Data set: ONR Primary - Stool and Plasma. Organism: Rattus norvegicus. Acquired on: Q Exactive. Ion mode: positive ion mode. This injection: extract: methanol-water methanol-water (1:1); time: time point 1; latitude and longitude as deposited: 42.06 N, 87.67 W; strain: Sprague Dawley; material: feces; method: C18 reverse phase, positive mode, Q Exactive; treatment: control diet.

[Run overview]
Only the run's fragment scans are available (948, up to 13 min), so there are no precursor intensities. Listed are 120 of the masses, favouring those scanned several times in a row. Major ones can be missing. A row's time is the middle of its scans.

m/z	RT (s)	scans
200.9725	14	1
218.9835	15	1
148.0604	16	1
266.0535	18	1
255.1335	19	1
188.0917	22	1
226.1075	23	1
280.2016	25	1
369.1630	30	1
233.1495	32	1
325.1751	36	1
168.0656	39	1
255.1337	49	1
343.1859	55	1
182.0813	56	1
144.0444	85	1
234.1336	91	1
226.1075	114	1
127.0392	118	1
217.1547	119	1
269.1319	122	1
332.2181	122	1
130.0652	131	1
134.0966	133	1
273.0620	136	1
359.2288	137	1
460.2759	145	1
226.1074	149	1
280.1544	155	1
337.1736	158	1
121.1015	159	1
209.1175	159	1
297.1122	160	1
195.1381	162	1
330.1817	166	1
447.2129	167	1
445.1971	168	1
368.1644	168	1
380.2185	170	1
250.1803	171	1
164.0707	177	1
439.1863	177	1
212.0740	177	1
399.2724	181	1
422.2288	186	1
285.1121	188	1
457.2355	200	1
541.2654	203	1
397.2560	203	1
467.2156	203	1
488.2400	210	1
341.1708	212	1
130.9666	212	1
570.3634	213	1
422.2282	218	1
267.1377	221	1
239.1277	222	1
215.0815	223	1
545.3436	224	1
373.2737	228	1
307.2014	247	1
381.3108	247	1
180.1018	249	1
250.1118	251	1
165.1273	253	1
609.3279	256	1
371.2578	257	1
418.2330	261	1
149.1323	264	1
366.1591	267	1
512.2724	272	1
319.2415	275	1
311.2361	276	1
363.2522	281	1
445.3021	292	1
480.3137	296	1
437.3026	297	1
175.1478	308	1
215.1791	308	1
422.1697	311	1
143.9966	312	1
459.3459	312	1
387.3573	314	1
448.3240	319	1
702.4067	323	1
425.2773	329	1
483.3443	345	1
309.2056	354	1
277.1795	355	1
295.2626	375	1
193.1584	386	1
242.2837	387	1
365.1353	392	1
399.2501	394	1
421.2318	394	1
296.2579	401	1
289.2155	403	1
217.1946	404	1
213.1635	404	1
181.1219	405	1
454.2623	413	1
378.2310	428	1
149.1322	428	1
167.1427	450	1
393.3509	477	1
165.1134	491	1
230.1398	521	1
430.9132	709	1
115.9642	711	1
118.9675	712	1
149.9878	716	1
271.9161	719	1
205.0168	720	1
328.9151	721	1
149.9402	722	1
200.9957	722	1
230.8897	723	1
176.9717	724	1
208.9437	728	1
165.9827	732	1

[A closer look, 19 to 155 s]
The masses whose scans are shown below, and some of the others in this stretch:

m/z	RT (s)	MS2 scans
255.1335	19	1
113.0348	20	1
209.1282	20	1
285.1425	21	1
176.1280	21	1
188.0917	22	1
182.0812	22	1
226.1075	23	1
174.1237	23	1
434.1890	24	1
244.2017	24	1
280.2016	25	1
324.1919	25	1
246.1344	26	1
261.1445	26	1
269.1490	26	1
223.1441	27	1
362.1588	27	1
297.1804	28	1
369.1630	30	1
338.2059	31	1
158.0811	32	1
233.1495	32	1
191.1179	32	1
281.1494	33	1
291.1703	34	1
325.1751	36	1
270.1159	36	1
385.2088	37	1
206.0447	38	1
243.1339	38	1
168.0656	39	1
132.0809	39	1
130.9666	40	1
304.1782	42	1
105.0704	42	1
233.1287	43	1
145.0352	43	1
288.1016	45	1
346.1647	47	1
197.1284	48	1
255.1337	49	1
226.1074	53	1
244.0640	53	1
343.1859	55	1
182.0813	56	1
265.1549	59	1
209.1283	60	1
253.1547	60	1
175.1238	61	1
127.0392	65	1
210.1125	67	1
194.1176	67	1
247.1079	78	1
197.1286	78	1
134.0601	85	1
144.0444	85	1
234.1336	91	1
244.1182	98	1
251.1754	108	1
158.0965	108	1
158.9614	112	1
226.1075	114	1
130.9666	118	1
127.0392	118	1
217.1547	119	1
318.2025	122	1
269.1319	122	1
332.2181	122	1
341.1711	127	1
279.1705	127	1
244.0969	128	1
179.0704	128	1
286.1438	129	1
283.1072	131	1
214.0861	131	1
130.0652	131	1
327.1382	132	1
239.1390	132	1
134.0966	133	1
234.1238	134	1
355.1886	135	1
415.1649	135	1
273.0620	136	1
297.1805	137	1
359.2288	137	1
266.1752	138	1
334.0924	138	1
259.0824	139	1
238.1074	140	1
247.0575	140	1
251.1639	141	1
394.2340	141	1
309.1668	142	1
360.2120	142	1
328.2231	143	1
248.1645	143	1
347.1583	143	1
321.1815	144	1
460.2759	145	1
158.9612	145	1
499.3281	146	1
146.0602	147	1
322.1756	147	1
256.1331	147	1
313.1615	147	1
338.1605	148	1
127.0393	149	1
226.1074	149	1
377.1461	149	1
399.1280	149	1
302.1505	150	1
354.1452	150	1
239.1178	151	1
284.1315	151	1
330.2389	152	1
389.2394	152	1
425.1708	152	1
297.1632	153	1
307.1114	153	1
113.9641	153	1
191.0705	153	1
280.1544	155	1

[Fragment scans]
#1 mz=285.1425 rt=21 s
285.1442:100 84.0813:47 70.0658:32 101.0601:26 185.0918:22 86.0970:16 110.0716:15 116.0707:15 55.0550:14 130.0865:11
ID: Best ion formula, uncertain: C13H21N2O5+. Estimated probability 0.73.
Peak assignments: 285.1442: C13H21N2O5+ precursor; 185.0918: C8H13N2O3+ (loss of C5H8O2); 130.0865: C6H12NO2+ (loss of C7H9NO3); 116.0707: C5H10NO2+ (loss of C8H11NO3); 101.0601: C5H9O2+ (loss of C8H12N2O3); 86.0970: C5H12N+ (loss of C8H9NO5); 84.0813: C5H10N+; 70.0658: C4H8N+; 55.0550: C4H7+

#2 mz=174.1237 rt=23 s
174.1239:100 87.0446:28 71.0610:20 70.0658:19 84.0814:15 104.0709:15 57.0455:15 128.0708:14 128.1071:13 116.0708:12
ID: Likely formula C7H15N3O2 ([M+H]+, ion C7H16N3O2+). Estimated probability 0.90. Likely class: Carboxylic acids and derivatives.
Ranked candidates for C7H15N3O2 [M+H]+: 0.21 CN=C(NC)NCCCC(=O)O (in silico); 0.79 other
Peak assignments: 174.1239: C7H16N3O2+ precursor; 128.0708: C6H10NO2+ (loss of CH6N2); 116.0708: C5H10NO2+ (loss of C2H6N2); 104.0709: C4H10NO2+ (loss of C3H6N2); 87.0446: C4H7O2+ (loss of C3H9N3); 84.0814: C5H10N+ (loss of C2H6N2O2); 71.0610: C3H7N2+ (loss of C4H9NO2); 70.0658: C4H8N+ (loss of C3H8N2O2); 57.0455: C2H5N2+ (loss of C5H11NO2)

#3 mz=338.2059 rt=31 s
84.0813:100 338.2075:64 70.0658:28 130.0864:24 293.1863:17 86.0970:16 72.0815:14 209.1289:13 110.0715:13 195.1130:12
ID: Ranked ion formulas (unconfirmed): C17H28N3O4+, score 0.08. Neutral losses: CH3NO to 293.1863. By mass alone: 130.0864 C6H12NO2+, 110.0715 C5H8N3+, 86.0970 C5H12N+, 84.0813 C5H10N+, 72.0815 C4H10N+, 70.0658 C4H8N+. Often a marker: 86.0970 (leucine or isoleucine immonium), 84.0813 (lysine or pipecolate immonium), 70.0658 (proline immonium); isomers are possible.

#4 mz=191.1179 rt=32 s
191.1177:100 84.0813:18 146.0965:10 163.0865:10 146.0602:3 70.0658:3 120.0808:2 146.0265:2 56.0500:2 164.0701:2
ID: Best ion formula, uncertain: C11H15N2O+. Estimated probability 0.75.
Peak assignments: 191.1177: C11H15N2O+ precursor; 163.0865: C9H11N2O+ (loss of C2H4); 146.0965: C10H12N+ (loss of CH3NO); 146.0602: C9H8NO+ (loss of C2H7N); 120.0808: C8H10N+ (loss of C3H5NO); 84.0813: C5H10N+ (loss of C6H5NO); 70.0658: C4H8N+ (loss of C7H7NO); 56.0500: C3H6N+ (loss of C8H9NO)

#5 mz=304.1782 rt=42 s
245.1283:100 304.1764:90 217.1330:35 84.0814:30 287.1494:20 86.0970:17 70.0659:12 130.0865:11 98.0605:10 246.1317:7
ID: [M+H]+ of C15H21N5O2; probably N=C(N)NCCCC1NC(=O)C(Cc2ccccc2)NC1=O or a near isomer. Estimated probability 0.74.
Peak assignments: 304.1764: C15H22N5O2+ precursor; 245.1283: C14H17N2O2+ (loss of CH5N3); 217.1330: C13H17N2O+ (loss of C2H5N3O); 130.0865: C6H12NO2+ (loss of C9H10N4); 98.0605: C5H8NO+; 86.0970: C5H12N+; 84.0814: C5H10N+; 70.0659: C4H8N+

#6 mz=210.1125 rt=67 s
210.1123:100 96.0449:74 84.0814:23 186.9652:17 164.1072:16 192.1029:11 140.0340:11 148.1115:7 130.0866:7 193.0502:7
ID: The ion is C11H16NO3+. Estimated probability 0.99.
Peak assignments: 210.1123: C11H16NO3+ precursor; 192.1029: C11H14NO2+ (loss of H2O); 164.1072: C10H14NO+ (loss of CH2O2); 148.1115: C10H14N+ (loss of CH2O3); 140.0340: C6H6NO3+ (loss of C5H10); 130.0866: C6H12NO2+ (loss of C5H4O); 96.0449: C5H6NO+ (loss of C6H10O2); 84.0814: C5H10N+ (loss of C6H6O3)

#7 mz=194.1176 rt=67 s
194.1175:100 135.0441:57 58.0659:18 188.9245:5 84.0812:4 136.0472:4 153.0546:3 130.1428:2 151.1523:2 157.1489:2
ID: The ion is C11H16NO2+. Estimated probability 0.99.
Ranked candidates for C11H15NO2 [M+H]+: 0.08 1,3-Benzodioxolylbutanamine, CCC(N)Cc1ccc2c(c1)OCO2; 0.04 3-[[ethyl(methyl)amino]methyl]benzoic acid, CCN(C)Cc1cccc(C(=O)O)c1; 0.88 other
Peak assignments: 194.1175: C11H16NO2+ precursor; 135.0441: C8H7O2+ (loss of C3H9N); 84.0812: C5H10N+ (loss of C6H6O2); 58.0659: C3H8N+ (loss of C8H8O2)

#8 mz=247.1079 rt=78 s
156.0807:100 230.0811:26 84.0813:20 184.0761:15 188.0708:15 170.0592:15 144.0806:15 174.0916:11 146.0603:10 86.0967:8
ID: Likely formula C13H14N2O3 ([M+H]+, ion C13H15N2O3+). Estimated probability 0.91.
Ranked candidates for C13H14N2O3 [M+H]+: 0.43 O=C(O)C1Cc2c([nH]c3ccccc23)C(CO)N1; 0.04 2-amino-5-(1H-indol-3-yl)-4-oxopentanoic acid, NC(CC(=O)Cc1c[nH]c2ccccc12)C(=O)O; 0.53 other
Peak assignments: 230.0811: C13H12NO3+ (loss of NH3); 188.0708: C11H10NO2+ (loss of C2H5NO); 184.0761: C12H10NO+ (loss of CH5NO2); 174.0916: C11H12NO+ (loss of C2H3NO2); 156.0807: C11H10N+ (loss of C2H5NO3); 146.0603: C9H8NO+ (loss of C4H7NO2); 144.0806: C10H10N+ (loss of C3H5NO3); 84.0813: C5H10N+ (loss of C8H5NO3)

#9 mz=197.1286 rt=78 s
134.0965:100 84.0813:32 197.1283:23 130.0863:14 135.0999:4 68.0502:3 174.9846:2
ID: The ion is C10H17N2O2+. Estimated probability 1.00.
Peak assignments: 197.1283: C10H17N2O2+ precursor; 134.0965: C9H12N+ (loss of CH5NO2); 130.0863: C6H12NO2+ (loss of C4H5N); 84.0813: C5H10N+ (loss of C5H7NO2)

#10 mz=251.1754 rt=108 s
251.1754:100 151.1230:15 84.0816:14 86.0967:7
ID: The ion is C14H23N2O2+. Estimated probability 0.91.
Ranked candidates for C14H24N2O3 [M+H-H2O]+: 0.16 tert-butyl 3-(cyclopropylcarbamoyl)piperidine-1-carboxylate, CC(C)(C)OC(=O)N1CCCC(C(=O)NC2CC2)C1; 0.84 other
Peak assignments: 251.1754: C14H23N2O2+ precursor; 151.1230: C9H15N2+ (loss of C5H8O2); 86.0967: C5H12N+ (loss of C9H11NO2); 84.0816: C5H10N+ (loss of C9H13NO2)

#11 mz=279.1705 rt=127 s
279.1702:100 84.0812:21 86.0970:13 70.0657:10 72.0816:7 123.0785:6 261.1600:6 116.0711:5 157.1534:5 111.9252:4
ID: Best ion formula, uncertain: C15H23N2O3+. Estimated probability 0.53.
Peak assignments: 279.1702: C15H23N2O3+ precursor; 261.1600: C15H21N2O2+ (loss of H2O); 116.0711: C5H10NO2+ (loss of C10H13NO); 86.0970: C5H12N+ (loss of C10H11NO3); 84.0812: C5H10N+ (loss of C10H13NO3); 72.0816: C4H10N+; 70.0657: C4H8N+

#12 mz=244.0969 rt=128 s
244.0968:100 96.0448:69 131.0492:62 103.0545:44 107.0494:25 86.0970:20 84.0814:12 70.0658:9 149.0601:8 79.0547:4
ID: The ion is C14H14NO3+. Estimated probability 0.94.
Peak assignments: 244.0968: C14H14NO3+ precursor; 149.0601: C9H9O2+ (loss of C5H5NO); 131.0492: C9H7O+ (loss of C5H7NO2); 107.0494: C7H7O+ (loss of C7H7NO2); 103.0545: C8H7+ (loss of C6H7NO3); 96.0448: C5H6NO+ (loss of C9H8O2); 79.0547: C6H7+ (loss of C8H7NO3); 70.0658: C4H8N+ (loss of C10H6O3)

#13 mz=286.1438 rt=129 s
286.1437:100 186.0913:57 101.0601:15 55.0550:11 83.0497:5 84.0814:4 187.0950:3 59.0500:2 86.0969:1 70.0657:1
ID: The ion is C17H20NO3+. Estimated probability 1.00.
Peak assignments: 286.1437: C17H20NO3+ precursor; 186.0913: C12H12NO+ (loss of C5H8O2); 101.0601: C5H9O2+ (loss of C12H11NO); 84.0814: C5H10N+; 83.0497: C5H7O+; 55.0550: C4H7+

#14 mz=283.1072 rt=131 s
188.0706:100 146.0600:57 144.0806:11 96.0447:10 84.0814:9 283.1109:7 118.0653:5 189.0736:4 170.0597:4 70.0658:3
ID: The ion is C16H15N2O3+. Estimated probability 0.94.
Ranked candidates for C16H15N2O3 [M]+: 0.23 O=C(O)C(Cc1c[nH]c2ccccc12)[n+]1cccc(O)c1 (in silico); 0.77 other
Peak assignments: 283.1109: C16H15N2O3+ precursor; 188.0706: C11H10NO2+ (loss of C5H5NO); 146.0600: C9H8NO+ (loss of C7H7NO2); 144.0806: C10H10N+ (loss of C6H5NO3); 118.0653: C8H8N+ (loss of C8H7NO3); 96.0447: C5H6NO+ (loss of C11H9NO2)

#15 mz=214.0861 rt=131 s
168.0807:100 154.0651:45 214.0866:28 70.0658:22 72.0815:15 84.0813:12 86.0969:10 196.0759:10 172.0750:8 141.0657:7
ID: Likely formula C13H11NO2 ([M+H]+, ion C13H12NO2+). Estimated probability 0.72.
Peak assignments: 214.0866: C13H12NO2+ precursor; 196.0759: C13H10NO+ (loss of H2O); 172.0750: C11H10NO+ (loss of C2H2O); 168.0807: C12H10N+ (loss of CH2O2); 154.0651: C11H8N+ (loss of C2H4O2)

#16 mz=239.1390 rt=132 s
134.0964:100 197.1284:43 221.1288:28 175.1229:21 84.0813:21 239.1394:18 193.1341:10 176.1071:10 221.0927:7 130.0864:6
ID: Likely formula C12H18N2O3 ([M+H]+, ion C12H19N2O3+). Estimated probability 0.98.
Ranked candidates for C12H18N2O3 [M+H]+: 0.13 CC(=O)NC(CCCCn1cccc1)C(=O)O (in silico); 0.06 CC(=O)c1cccn1CCCCC(N)C(=O)O (in silico); 0.81 other
Peak assignments: 239.1394: C12H19N2O3+ precursor; 221.1288: C12H17N2O2+ (loss of H2O); 197.1284: C10H17N2O2+ (loss of C2H2O); 193.1341: C11H17N2O+ (loss of CH2O2); 176.1071: C11H14NO+ (loss of CH5NO2); 175.1229: C11H15N2+ (loss of CH2O2 + H2O); 134.0964: C9H12N+ (loss of C3H7NO3); 130.0864: C6H12NO2+ (loss of C6H7NO); 84.0813: C5H10N+ (loss of C7H9NO3)

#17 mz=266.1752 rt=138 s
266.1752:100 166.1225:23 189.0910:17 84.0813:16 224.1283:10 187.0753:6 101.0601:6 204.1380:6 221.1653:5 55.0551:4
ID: The ion is C15H24NO3+. Estimated probability 0.96.
Peak assignments: 266.1752: C15H24NO3+ precursor; 224.1283: C12H18NO3+ (loss of C3H6); 204.1380: C13H18NO+ (loss of C2H6O2); 189.0910: C12H13O2+; 166.1225: C10H16NO+ (loss of C5H8O2); 101.0601: C5H9O2+ (loss of C10H15NO); 84.0813: C5H10N+ (loss of C10H14O3); 55.0551: C4H7+

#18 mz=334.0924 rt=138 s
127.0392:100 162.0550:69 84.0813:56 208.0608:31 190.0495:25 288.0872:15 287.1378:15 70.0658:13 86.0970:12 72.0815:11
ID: Ranked ion formulas (unconfirmed): C16H16NO7+, score 0.86; C11H21NNaO7S+, score 0.12. Top candidate: [M+H]+ of C16H15NO7. Under C16H16NO7+: assigned product ions: 288.0872 C15H14NO5+, 208.0608 C10H10NO4+, 190.0495 C10H8NO3+, 162.0550 C9H8NO2+, 127.0392 C6H7O3+, 84.0813 C5H10N+, 72.0815 C4H10N+, 70.0658 C4H8N+. Neutral losses: CH2O2 to 288.0872.

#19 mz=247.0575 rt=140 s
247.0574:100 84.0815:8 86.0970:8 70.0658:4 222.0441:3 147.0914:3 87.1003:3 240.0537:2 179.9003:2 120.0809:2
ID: No annotation.

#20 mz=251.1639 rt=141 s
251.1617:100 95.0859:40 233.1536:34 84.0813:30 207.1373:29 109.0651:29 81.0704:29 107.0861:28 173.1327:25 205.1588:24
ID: Neutral losses: H2O to 233.1536, CH2O2 to 205.1588. By mass alone: 173.1327 C13H17+, 109.0651 C7H9O+, 107.0861 C8H11+, 95.0859 C7H11+, 84.0813 C5H10N+, 81.0704 C6H9+. Often a marker: 84.0813 (lysine or pipecolate immonium); isomers are possible.

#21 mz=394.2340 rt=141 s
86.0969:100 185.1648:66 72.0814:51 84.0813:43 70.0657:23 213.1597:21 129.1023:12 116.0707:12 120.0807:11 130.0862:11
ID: Likely formula C20H31N3O5 ([M+H]+, ion C20H32N3O5+). Estimated probability 0.97.
Ranked candidates for C20H31N3O5 [M+H]+: 0.06 Ile-Val-Tyr, CCC(C)C(N)C(=O)NC(C(=O)NC(Cc1ccc(O)cc1)C(=O)O)C(C)C; 0.05 Val-Ile-Tyr, CCC(C)C(NC(=O)C(N)C(C)C)C(=O)NC(Cc1ccc(O)cc1)C(=O)O; 0.89 other
Peak assignments: 213.1597: C11H21N2O2+ (loss of C9H11NO3); 185.1648: C10H21N2O+; 130.0862: C6H12NO2+; 129.1023: C6H13N2O+; 120.0807: C8H10N+; 116.0707: C5H10NO2+; 86.0969: C5H12N+; 84.0813: C5H10N+; 72.0814: C4H10N+; 70.0657: C4H8N+

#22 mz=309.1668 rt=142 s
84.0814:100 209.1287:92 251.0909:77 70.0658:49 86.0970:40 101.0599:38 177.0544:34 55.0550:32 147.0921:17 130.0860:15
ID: By mass alone: 101.0599 C5H9O2+, 86.0970 C5H12N+, 84.0814 C5H10N+, 70.0658 C4H8N+, 55.0550 C4H7+. Often a marker: 86.0970 (leucine or isoleucine immonium), 84.0814 (lysine or pipecolate immonium), 70.0658 (proline immonium); isomers are possible.

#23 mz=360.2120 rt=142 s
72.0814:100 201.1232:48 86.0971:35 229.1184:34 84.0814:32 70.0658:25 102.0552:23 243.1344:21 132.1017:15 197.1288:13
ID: Likely formula C16H29N3O6 ([M+H]+, ion C16H30N3O6+). A better scan would help confirm this. Estimated probability 0.92.
Peak assignments: 243.1344: C11H19N2O4+ (loss of C5H11NO2); 229.1184: C10H17N2O4+ (loss of C6H13NO2); 201.1232: C9H17N2O3+ (loss of C7H13NO3); 197.1288: C10H17N2O2+ (loss of C6H13NO4); 132.1017: C6H14NO2+; 102.0552: C4H8NO2+; 86.0971: C5H12N+; 84.0814: C5H10N+; 72.0814: C4H10N+; 70.0658: C4H8N+

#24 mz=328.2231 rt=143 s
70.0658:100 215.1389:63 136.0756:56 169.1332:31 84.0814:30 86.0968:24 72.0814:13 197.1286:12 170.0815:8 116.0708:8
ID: Tentatively Ile-Pro-Val, CCC(C)C(N)C(=O)N1CCCC1C(=O)NC(C(=O)O)C(C)C or a related isomer (C16H29N3O4, [M+H]+). Estimated probability 0.52.
Peak assignments: 215.1389: C10H19N2O3+ (loss of C6H11NO); 197.1286: C10H17N2O2+ (loss of C6H13NO2); 170.0815: C8H12NO3+ (loss of C8H18N2O); 169.1332: C9H17N2O+ (loss of C7H13NO3); 136.0756: C8H10NO+ (loss of C8H20N2O3); 116.0708: C5H10NO2+; 86.0968: C5H12N+; 84.0814: C5H10N+; 72.0814: C4H10N+; 70.0658: C4H8N+

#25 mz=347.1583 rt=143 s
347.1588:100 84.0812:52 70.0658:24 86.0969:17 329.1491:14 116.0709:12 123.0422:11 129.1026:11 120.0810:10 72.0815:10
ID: Best ion formula, uncertain: C16H24N2NaO5+. This ion alone may not settle the call. Estimated probability 0.62.
Peak assignments: 347.1588: C16H24N2NaO5+ precursor; 329.1491: C16H22N2NaO4+ (loss of H2O); 129.1026: C6H13N2O+; 123.0422: C5H8NaO2+; 120.0810: C8H10N+; 116.0709: C5H10NO2+; 86.0969: C5H12N+; 84.0812: C5H10N+; 72.0815: C4H10N+; 70.0658: C4H8N+

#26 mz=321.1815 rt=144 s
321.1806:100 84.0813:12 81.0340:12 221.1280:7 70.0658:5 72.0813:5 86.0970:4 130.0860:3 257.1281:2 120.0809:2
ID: Best ion formula, uncertain: C17H25N2O4+. A better scan would help confirm this. Estimated probability 0.54.
Peak assignments: 321.1806: C17H25N2O4+ precursor; 257.1281: C15H17N2O2+; 221.1280: C12H17N2O2+ (loss of C5H8O2); 130.0860: C6H12NO2+ (loss of C11H13NO2); 120.0809: C8H10N+; 86.0970: C5H12N+; 84.0813: C5H10N+; 81.0340: C5H5O+; 72.0813: C4H10N+; 70.0658: C4H8N+

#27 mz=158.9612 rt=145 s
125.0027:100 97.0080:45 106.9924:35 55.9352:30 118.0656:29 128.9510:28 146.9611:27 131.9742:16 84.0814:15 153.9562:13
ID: Reads as inorganic or metal-containing ion. Estimated probability 0.80.

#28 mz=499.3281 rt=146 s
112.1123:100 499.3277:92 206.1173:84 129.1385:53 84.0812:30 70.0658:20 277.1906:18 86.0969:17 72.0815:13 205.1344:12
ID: Tentatively O=C(CCc1ccccc1O)NCCCNCCCCNCCCNC(=O)CCc1ccccc1O or a related isomer (C28H42N4O4, [M+H]+). Estimated probability 0.51.
Ranked candidates for C28H42N4O4 [M+H]+: 0.17 O=C(CCc1ccccc1O)NCCCNCCCCNCCCNC(=O)CCc1ccccc1O; 0.07 NCCCNCCCCN(CCCNC(=O)CCc1ccc(O)cc1)C(=O)CCc1ccc(O)cc1 (in silico); 0.04 O=C(CCc1ccc(O)cc1)NCCCNCCCCNCCCNC(=O)CCc1ccc(O)cc1; 0.72 other
Peak assignments: 499.3277: C28H43N4O4+ precursor; 277.1906: C16H25N2O2+; 206.1173: C12H16NO2+; 205.1344: C12H17N2O+; 129.1385: C7H17N2+; 112.1123: C7H14N+; 86.0969: C5H12N+; 84.0812: C5H10N+; 72.0815: C4H10N+; 70.0658: C4H8N+

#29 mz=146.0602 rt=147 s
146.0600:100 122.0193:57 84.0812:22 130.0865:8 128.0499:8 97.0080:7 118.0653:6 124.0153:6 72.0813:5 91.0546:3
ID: The ion is C9H8NO+.

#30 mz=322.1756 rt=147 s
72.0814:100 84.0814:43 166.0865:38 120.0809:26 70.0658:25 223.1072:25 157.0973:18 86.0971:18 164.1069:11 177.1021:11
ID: Tentatively Val-Gly-Phe, CC(C)C(N)C(=O)NCC(=O)NC(Cc1ccccc1)C(=O)O or a related isomer (C16H23N3O4, [M+H]+). Estimated probability 0.63.
Peak assignments: 223.1072: C11H15N2O3+ (loss of C5H9NO); 177.1021: C10H13N2O+ (loss of C6H11NO3); 166.0865: C9H12NO2+ (loss of C7H12N2O2); 164.1069: C10H14NO+ (loss of C6H10N2O3); 157.0973: C7H13N2O2+ (loss of C9H11NO2); 120.0809: C8H10N+; 86.0971: C5H12N+; 84.0814: C5H10N+; 72.0814: C4H10N+; 70.0658: C4H8N+

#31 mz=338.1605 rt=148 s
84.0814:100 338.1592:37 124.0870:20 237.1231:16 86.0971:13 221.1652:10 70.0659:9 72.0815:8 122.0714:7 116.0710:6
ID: Ranked ion formulas (unconfirmed): C18H20N5O2+, score 0.27. By mass alone: 124.0870 C6H10N3+, 122.0714 C6H8N3+, 116.0710 C5H10NO2+, 86.0971 C5H12N+, 84.0814 C5H10N+, 72.0815 C4H10N+, 70.0659 C4H8N+. Often a marker: 84.0814 (lysine or pipecolate immonium); isomers are possible.

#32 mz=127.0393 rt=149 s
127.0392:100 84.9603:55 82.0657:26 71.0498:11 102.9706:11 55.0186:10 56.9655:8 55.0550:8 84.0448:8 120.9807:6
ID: Best ion formula, uncertain: C6H7O3+. A better scan would help confirm this.

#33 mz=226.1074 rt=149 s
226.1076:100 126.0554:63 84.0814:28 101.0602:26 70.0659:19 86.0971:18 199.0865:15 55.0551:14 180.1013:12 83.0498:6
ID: The ion is C11H16NO4+. A better scan would help confirm this. Estimated probability 0.96.
Peak assignments: 226.1076: C11H16NO4+ precursor; 180.1013: C10H14NO2+ (loss of CH2O2); 126.0554: C6H8NO2+ (loss of C5H8O2); 101.0602: C5H9O2+ (loss of C6H7NO2); 86.0971: C5H12N+ (loss of C6H4O4); 84.0814: C5H10N+ (loss of C6H6O4); 83.0498: C5H7O+ (loss of C6H9NO3); 70.0659: C4H8N+ (loss of C7H8O4); 55.0551: C4H7+ (loss of C7H9NO4)

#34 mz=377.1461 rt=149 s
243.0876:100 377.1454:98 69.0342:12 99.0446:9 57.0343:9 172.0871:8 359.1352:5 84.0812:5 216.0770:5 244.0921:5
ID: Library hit: Riboflavin; C17H20N4O6; [M+H]+; Cc1cc2nc3c(=O)[nH]c(=O)nc-3n(CC(O)C(O)C(O)CO)c2cc1C.
Peak assignments: 377.1454: C17H21N4O6+ precursor; 359.1352: C17H19N4O5+ (loss of H2O); 216.0770: C11H10N3O2+ (loss of C6H11NO4); 172.0871: C10H10N3+; 99.0446: C5H7O2+; 69.0342: C4H5O+; 57.0343: C3H5O+

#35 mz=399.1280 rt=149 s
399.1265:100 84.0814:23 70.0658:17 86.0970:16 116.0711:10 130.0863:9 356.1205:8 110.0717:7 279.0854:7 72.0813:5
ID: Comes out with scan 34, and the two masses fit one molecule, C17H20N4O6, as [M+H]+ there and [M+Na]+ here. Likely Riboflavin, Cc1cc2nc3c(=O)[nH]c(=O)nc-3n(CC(O)C(O)C(O)CO)c2cc1C (C17H20N4O6, [M+Na]+). Estimated probability 0.79.
Ranked candidates for C17H20N4O6 [M+Na]+: 0.79 Riboflavin, Cc1cc2nc3c(=O)[nH]c(=O)nc-3n(CC(O)C(O)C(O)CO)c2cc1C; 0.21 other
Peak assignments: 399.1265: C17H20N4NaO6+ precursor; 130.0863: C6H12NO2+; 116.0711: C5H10NO2+; 110.0717: C5H8N3+; 86.0970: C5H12N+; 84.0814: C5H10N+; 72.0813: C4H10N+; 70.0658: C4H8N+

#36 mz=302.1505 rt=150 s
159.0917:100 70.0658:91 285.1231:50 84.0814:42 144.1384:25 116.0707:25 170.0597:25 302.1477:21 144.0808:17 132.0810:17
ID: [M+H]+ of C16H19N3O3; probably trp-pro, NC(Cc1c[nH]c2ccccc12)C(=O)N1CCCC1C(=O)O or a near isomer. Estimated probability 0.88. Likely class: Carboxylic acids and derivatives.
Peak assignments: 302.1477: C16H20N3O3+ precursor; 285.1231: C16H17N2O3+ (loss of NH3); 170.0597: C11H8NO+ (loss of C5H12N2O2); 159.0917: C10H11N2+ (loss of C6H9NO3); 144.0808: C10H10N+ (loss of C6H10N2O3); 132.0810: C9H10N+ (loss of C7H10N2O3); 116.0707: C5H10NO2+ (loss of C11H10N2O); 84.0814: C5H10N+; 70.0658: C4H8N+

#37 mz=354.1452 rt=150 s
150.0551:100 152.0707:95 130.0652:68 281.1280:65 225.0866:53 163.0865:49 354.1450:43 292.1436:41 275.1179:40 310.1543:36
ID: Likely formula C19H19N3O4 ([M+H]+, ion C19H20N3O4+). Estimated probability 0.86.
Ranked candidates for C19H19N3O4 [M+H]+: 0.46 Cc1ncc(CO)c(C2NC(C(=O)O)Cc3c2[nH]c2ccccc32)c1O; 0.09 Cc1ncc(CO)c(C=NC(Cc2c[nH]c3ccccc23)C(=O)O)c1O; 0.03 O=C(O)C1=CC(=CC=NC(Cc2c[nH]c3ccccc23)C(=O)O)CCN1; 0.42 other
Peak assignments: 354.1450: C19H20N3O4+ precursor; 310.1543: C18H20N3O2+ (loss of CO2); 281.1280: C17H17N2O2+ (loss of C2H3NO2); 275.1179: C18H15N2O+ (loss of CH5NO3); 225.0866: C10H13N2O4+ (loss of C9H7N); 163.0865: C9H11N2O+ (loss of C10H9NO3); 152.0707: C8H10NO2+; 150.0551: C8H8NO2+; 130.0652: C9H8N+

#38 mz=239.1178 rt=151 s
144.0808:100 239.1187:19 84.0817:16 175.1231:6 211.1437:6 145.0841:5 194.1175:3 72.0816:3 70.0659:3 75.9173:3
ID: Best ion formula, uncertain: C15H15N2O+. This spectrum alone may not be enough to confirm it. Estimated probability 0.68.
Peak assignments: 239.1187: C15H15N2O+ precursor; 144.0808: C10H10N+ (loss of C5H5NO); 84.0817: C5H10N+ (loss of C10H5NO)

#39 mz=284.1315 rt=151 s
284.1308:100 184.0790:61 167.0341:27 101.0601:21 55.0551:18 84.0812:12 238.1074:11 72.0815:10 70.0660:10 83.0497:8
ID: By mass alone: 101.0601 C5H9O2+, 84.0812 C5H10N+, 83.0497 C5H7O+, 72.0815 C4H10N+. Often a marker: 84.0812 (lysine or pipecolate immonium); isomers are possible.

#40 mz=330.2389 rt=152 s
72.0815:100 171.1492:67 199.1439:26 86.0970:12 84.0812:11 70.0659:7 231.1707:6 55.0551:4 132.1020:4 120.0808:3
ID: Likely formula C16H31N3O4 ([M+H]+, ion C16H32N3O4+). Estimated probability 0.98.
Ranked candidates for C16H31N3O4 [M+H]+: 0.29 Val-Val-Leu, CC(C)CC(NC(=O)C(NC(=O)C(N)C(C)C)C(C)C)C(=O)O; 0.18 Val-Val-Ile, CCC(C)C(NC(=O)C(NC(=O)C(N)C(C)C)C(C)C)C(=O)O; 0.53 other
Peak assignments: 231.1707: C11H23N2O3+ (loss of C5H9NO); 199.1439: C10H19N2O2+ (loss of C6H13NO2); 171.1492: C9H19N2O+ (loss of C7H13NO3); 86.0970: C5H12N+; 84.0812: C5H10N+; 72.0815: C4H10N+; 70.0659: C4H8N+; 55.0551: C4H7+

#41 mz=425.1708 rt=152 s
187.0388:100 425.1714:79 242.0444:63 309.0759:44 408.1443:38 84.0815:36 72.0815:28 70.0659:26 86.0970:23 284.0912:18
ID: Likely formula C23H24N2O6 ([M+H]+, ion C23H25N2O6+). Estimated probability 0.85.
Peak assignments: 425.1714: C23H25N2O6+ precursor; 408.1443: C23H22NO6+ (loss of NH3); 309.0759: C18H13O5+ (loss of C5H12N2O); 284.0912: C16H14NO4+ (loss of C7H11NO2); 242.0444: C13H8NO4+ (loss of C10H17NO2); 187.0388: C11H7O3+; 86.0970: C5H12N+; 84.0815: C5H10N+; 72.0815: C4H10N+; 70.0659: C4H8N+

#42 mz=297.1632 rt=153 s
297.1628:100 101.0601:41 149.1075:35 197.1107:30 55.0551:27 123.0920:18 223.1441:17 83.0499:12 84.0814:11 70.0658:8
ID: Ranked ion formulas (unconfirmed): C15H25N2O2S+, score 0.37. By mass alone: 149.1075 C9H13N2+, 123.0920 C7H11N2+, 101.0601 C5H9O2+, 84.0814 C5H10N+, 83.0499 C5H7O+, 70.0658 C4H8N+. Often a marker: 84.0814 (lysine or pipecolate immonium), 70.0658 (proline immonium); isomers are possible.

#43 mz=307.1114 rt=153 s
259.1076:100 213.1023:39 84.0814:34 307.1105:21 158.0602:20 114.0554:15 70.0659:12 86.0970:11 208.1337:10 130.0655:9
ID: Ranked ion formulas (unconfirmed): C15H19N2O3S+, score 0.22. Neutral losses: CH4S to 259.1076. By mass alone: 130.0655 C9H8N+, 114.0554 C5H8NO2+, 86.0970 C5H12N+, 84.0814 C5H10N+, 70.0659 C4H8N+. Often a marker: 84.0814 (lysine or pipecolate immonium); isomers are possible.

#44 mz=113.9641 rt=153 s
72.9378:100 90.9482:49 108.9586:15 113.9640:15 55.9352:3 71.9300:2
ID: Likely iron adduct ion: FeC2H4NO+. Estimated probability 0.97.

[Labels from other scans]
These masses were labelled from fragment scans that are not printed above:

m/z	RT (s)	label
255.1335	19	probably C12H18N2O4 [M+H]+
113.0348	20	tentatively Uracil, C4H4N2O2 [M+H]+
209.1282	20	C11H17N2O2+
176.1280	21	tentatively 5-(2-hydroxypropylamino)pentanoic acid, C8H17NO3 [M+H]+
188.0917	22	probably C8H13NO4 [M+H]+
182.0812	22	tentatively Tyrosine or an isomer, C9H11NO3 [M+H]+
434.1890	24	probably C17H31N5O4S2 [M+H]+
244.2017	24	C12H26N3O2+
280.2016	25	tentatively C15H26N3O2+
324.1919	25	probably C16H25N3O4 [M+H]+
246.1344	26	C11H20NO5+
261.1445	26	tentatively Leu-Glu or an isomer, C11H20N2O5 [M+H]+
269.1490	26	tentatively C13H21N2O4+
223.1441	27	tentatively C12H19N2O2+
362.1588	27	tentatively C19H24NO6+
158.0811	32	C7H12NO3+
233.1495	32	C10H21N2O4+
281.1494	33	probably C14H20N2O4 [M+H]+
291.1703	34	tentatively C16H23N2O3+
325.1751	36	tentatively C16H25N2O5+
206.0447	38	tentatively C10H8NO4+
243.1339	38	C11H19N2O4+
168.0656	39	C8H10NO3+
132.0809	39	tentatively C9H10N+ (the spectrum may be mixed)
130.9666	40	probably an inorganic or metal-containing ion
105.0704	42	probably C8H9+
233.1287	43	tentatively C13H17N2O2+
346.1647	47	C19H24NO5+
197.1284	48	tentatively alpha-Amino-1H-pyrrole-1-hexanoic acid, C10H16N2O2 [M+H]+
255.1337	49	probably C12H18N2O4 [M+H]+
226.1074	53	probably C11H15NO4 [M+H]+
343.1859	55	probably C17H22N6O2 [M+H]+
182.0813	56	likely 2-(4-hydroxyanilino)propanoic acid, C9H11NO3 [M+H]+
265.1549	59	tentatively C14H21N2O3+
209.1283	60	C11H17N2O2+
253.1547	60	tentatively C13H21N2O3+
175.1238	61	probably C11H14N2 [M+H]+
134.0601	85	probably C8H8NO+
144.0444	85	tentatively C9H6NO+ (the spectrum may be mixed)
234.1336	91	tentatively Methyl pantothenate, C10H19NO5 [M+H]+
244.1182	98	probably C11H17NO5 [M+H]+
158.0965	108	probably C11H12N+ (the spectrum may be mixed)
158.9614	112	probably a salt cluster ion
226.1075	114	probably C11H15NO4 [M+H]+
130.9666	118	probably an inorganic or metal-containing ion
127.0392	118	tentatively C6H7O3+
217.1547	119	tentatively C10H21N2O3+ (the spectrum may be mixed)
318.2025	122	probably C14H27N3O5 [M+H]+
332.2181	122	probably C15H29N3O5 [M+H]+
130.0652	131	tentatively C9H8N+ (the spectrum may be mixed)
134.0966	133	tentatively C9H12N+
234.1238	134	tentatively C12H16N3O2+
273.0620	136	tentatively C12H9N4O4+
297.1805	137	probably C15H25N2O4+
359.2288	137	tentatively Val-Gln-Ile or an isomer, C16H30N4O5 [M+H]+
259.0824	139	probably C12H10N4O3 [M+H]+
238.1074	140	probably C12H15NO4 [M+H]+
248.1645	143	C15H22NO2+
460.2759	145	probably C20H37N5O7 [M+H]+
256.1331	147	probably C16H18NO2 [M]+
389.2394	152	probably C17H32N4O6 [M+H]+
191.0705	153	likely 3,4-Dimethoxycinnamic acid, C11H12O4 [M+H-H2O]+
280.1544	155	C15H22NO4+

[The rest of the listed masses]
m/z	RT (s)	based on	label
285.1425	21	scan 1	tentatively C13H21N2O5+
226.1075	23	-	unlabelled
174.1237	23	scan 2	probably C7H15N3O2 [M+H]+
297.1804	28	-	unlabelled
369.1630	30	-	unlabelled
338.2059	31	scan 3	unlabelled
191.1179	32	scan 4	tentatively C11H15N2O+
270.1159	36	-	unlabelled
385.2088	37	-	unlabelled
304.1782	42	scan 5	likely N=C(N)NCCCC1NC(=O)C(Cc2ccccc2)NC1=O or an isomer, C15H21N5O2 [M+H]+
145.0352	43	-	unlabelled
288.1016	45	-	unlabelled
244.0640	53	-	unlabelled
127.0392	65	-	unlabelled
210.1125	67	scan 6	C11H16NO3+
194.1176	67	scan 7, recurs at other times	C11H16NO2+ (perhaps background, or a peak's tail)
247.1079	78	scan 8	probably C13H14N2O3 [M+H]+
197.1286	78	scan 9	C10H17N2O2+
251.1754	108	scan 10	C14H23N2O2+
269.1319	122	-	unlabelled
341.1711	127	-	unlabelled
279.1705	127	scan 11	tentatively C15H23N2O3+
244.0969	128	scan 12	C14H14NO3+
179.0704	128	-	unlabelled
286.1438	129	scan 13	C17H20NO3+
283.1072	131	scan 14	C16H15N2O3+
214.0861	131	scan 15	probably C13H11NO2 [M+H]+
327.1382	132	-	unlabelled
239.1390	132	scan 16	probably C12H18N2O3 [M+H]+
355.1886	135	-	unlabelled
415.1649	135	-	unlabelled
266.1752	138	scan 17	C15H24NO3+
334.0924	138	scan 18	unlabelled
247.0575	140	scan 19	unlabelled
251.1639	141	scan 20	unlabelled
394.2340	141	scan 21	probably C20H31N3O5 [M+H]+
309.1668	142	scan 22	unlabelled
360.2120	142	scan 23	probably C16H29N3O6 [M+H]+
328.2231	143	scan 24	tentatively Ile-Pro-Val or an isomer, C16H29N3O4 [M+H]+
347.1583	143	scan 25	tentatively C16H24N2NaO5+
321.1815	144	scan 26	tentatively C17H25N2O4+
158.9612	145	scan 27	probably an inorganic or metal-containing ion
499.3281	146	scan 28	tentatively O=C(CCc1ccccc1O)NCCCNCCCCNCCCNC(=O)CCc1ccccc1O or an isomer, C28H42N4O4 [M+H]+
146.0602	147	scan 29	probably C9H8NO+
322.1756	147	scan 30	tentatively Val-Gly-Phe or an isomer, C16H23N3O4 [M+H]+
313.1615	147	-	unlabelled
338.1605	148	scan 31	unlabelled
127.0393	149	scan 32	tentatively C6H7O3+
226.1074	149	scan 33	probably C11H16NO4+
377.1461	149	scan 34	putatively Riboflavin, C17H20N4O6 [M+H]+
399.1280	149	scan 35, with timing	probably [M+Na]+ of the molecule that gives 377.1461 (putatively Riboflavin)
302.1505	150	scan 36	likely trp-pro or an isomer, C16H19N3O3 [M+H]+
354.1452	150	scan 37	probably C19H19N3O4 [M+H]+
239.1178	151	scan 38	tentatively C15H15N2O+
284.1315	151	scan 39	unlabelled
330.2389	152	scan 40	probably C16H31N3O4 [M+H]+
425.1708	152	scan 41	probably C23H24N2O6 [M+H]+
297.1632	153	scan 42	unlabelled
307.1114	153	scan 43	unlabelled
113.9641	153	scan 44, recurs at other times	probably an iron adduct ion (perhaps background, or a peak's tail)

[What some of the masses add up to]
- At 149 s, 2 masses probably come from one molecule, putatively Riboflavin (C17H20N4O6): 377.1461 [M+H]+ and 399.1280 [M+Na]+.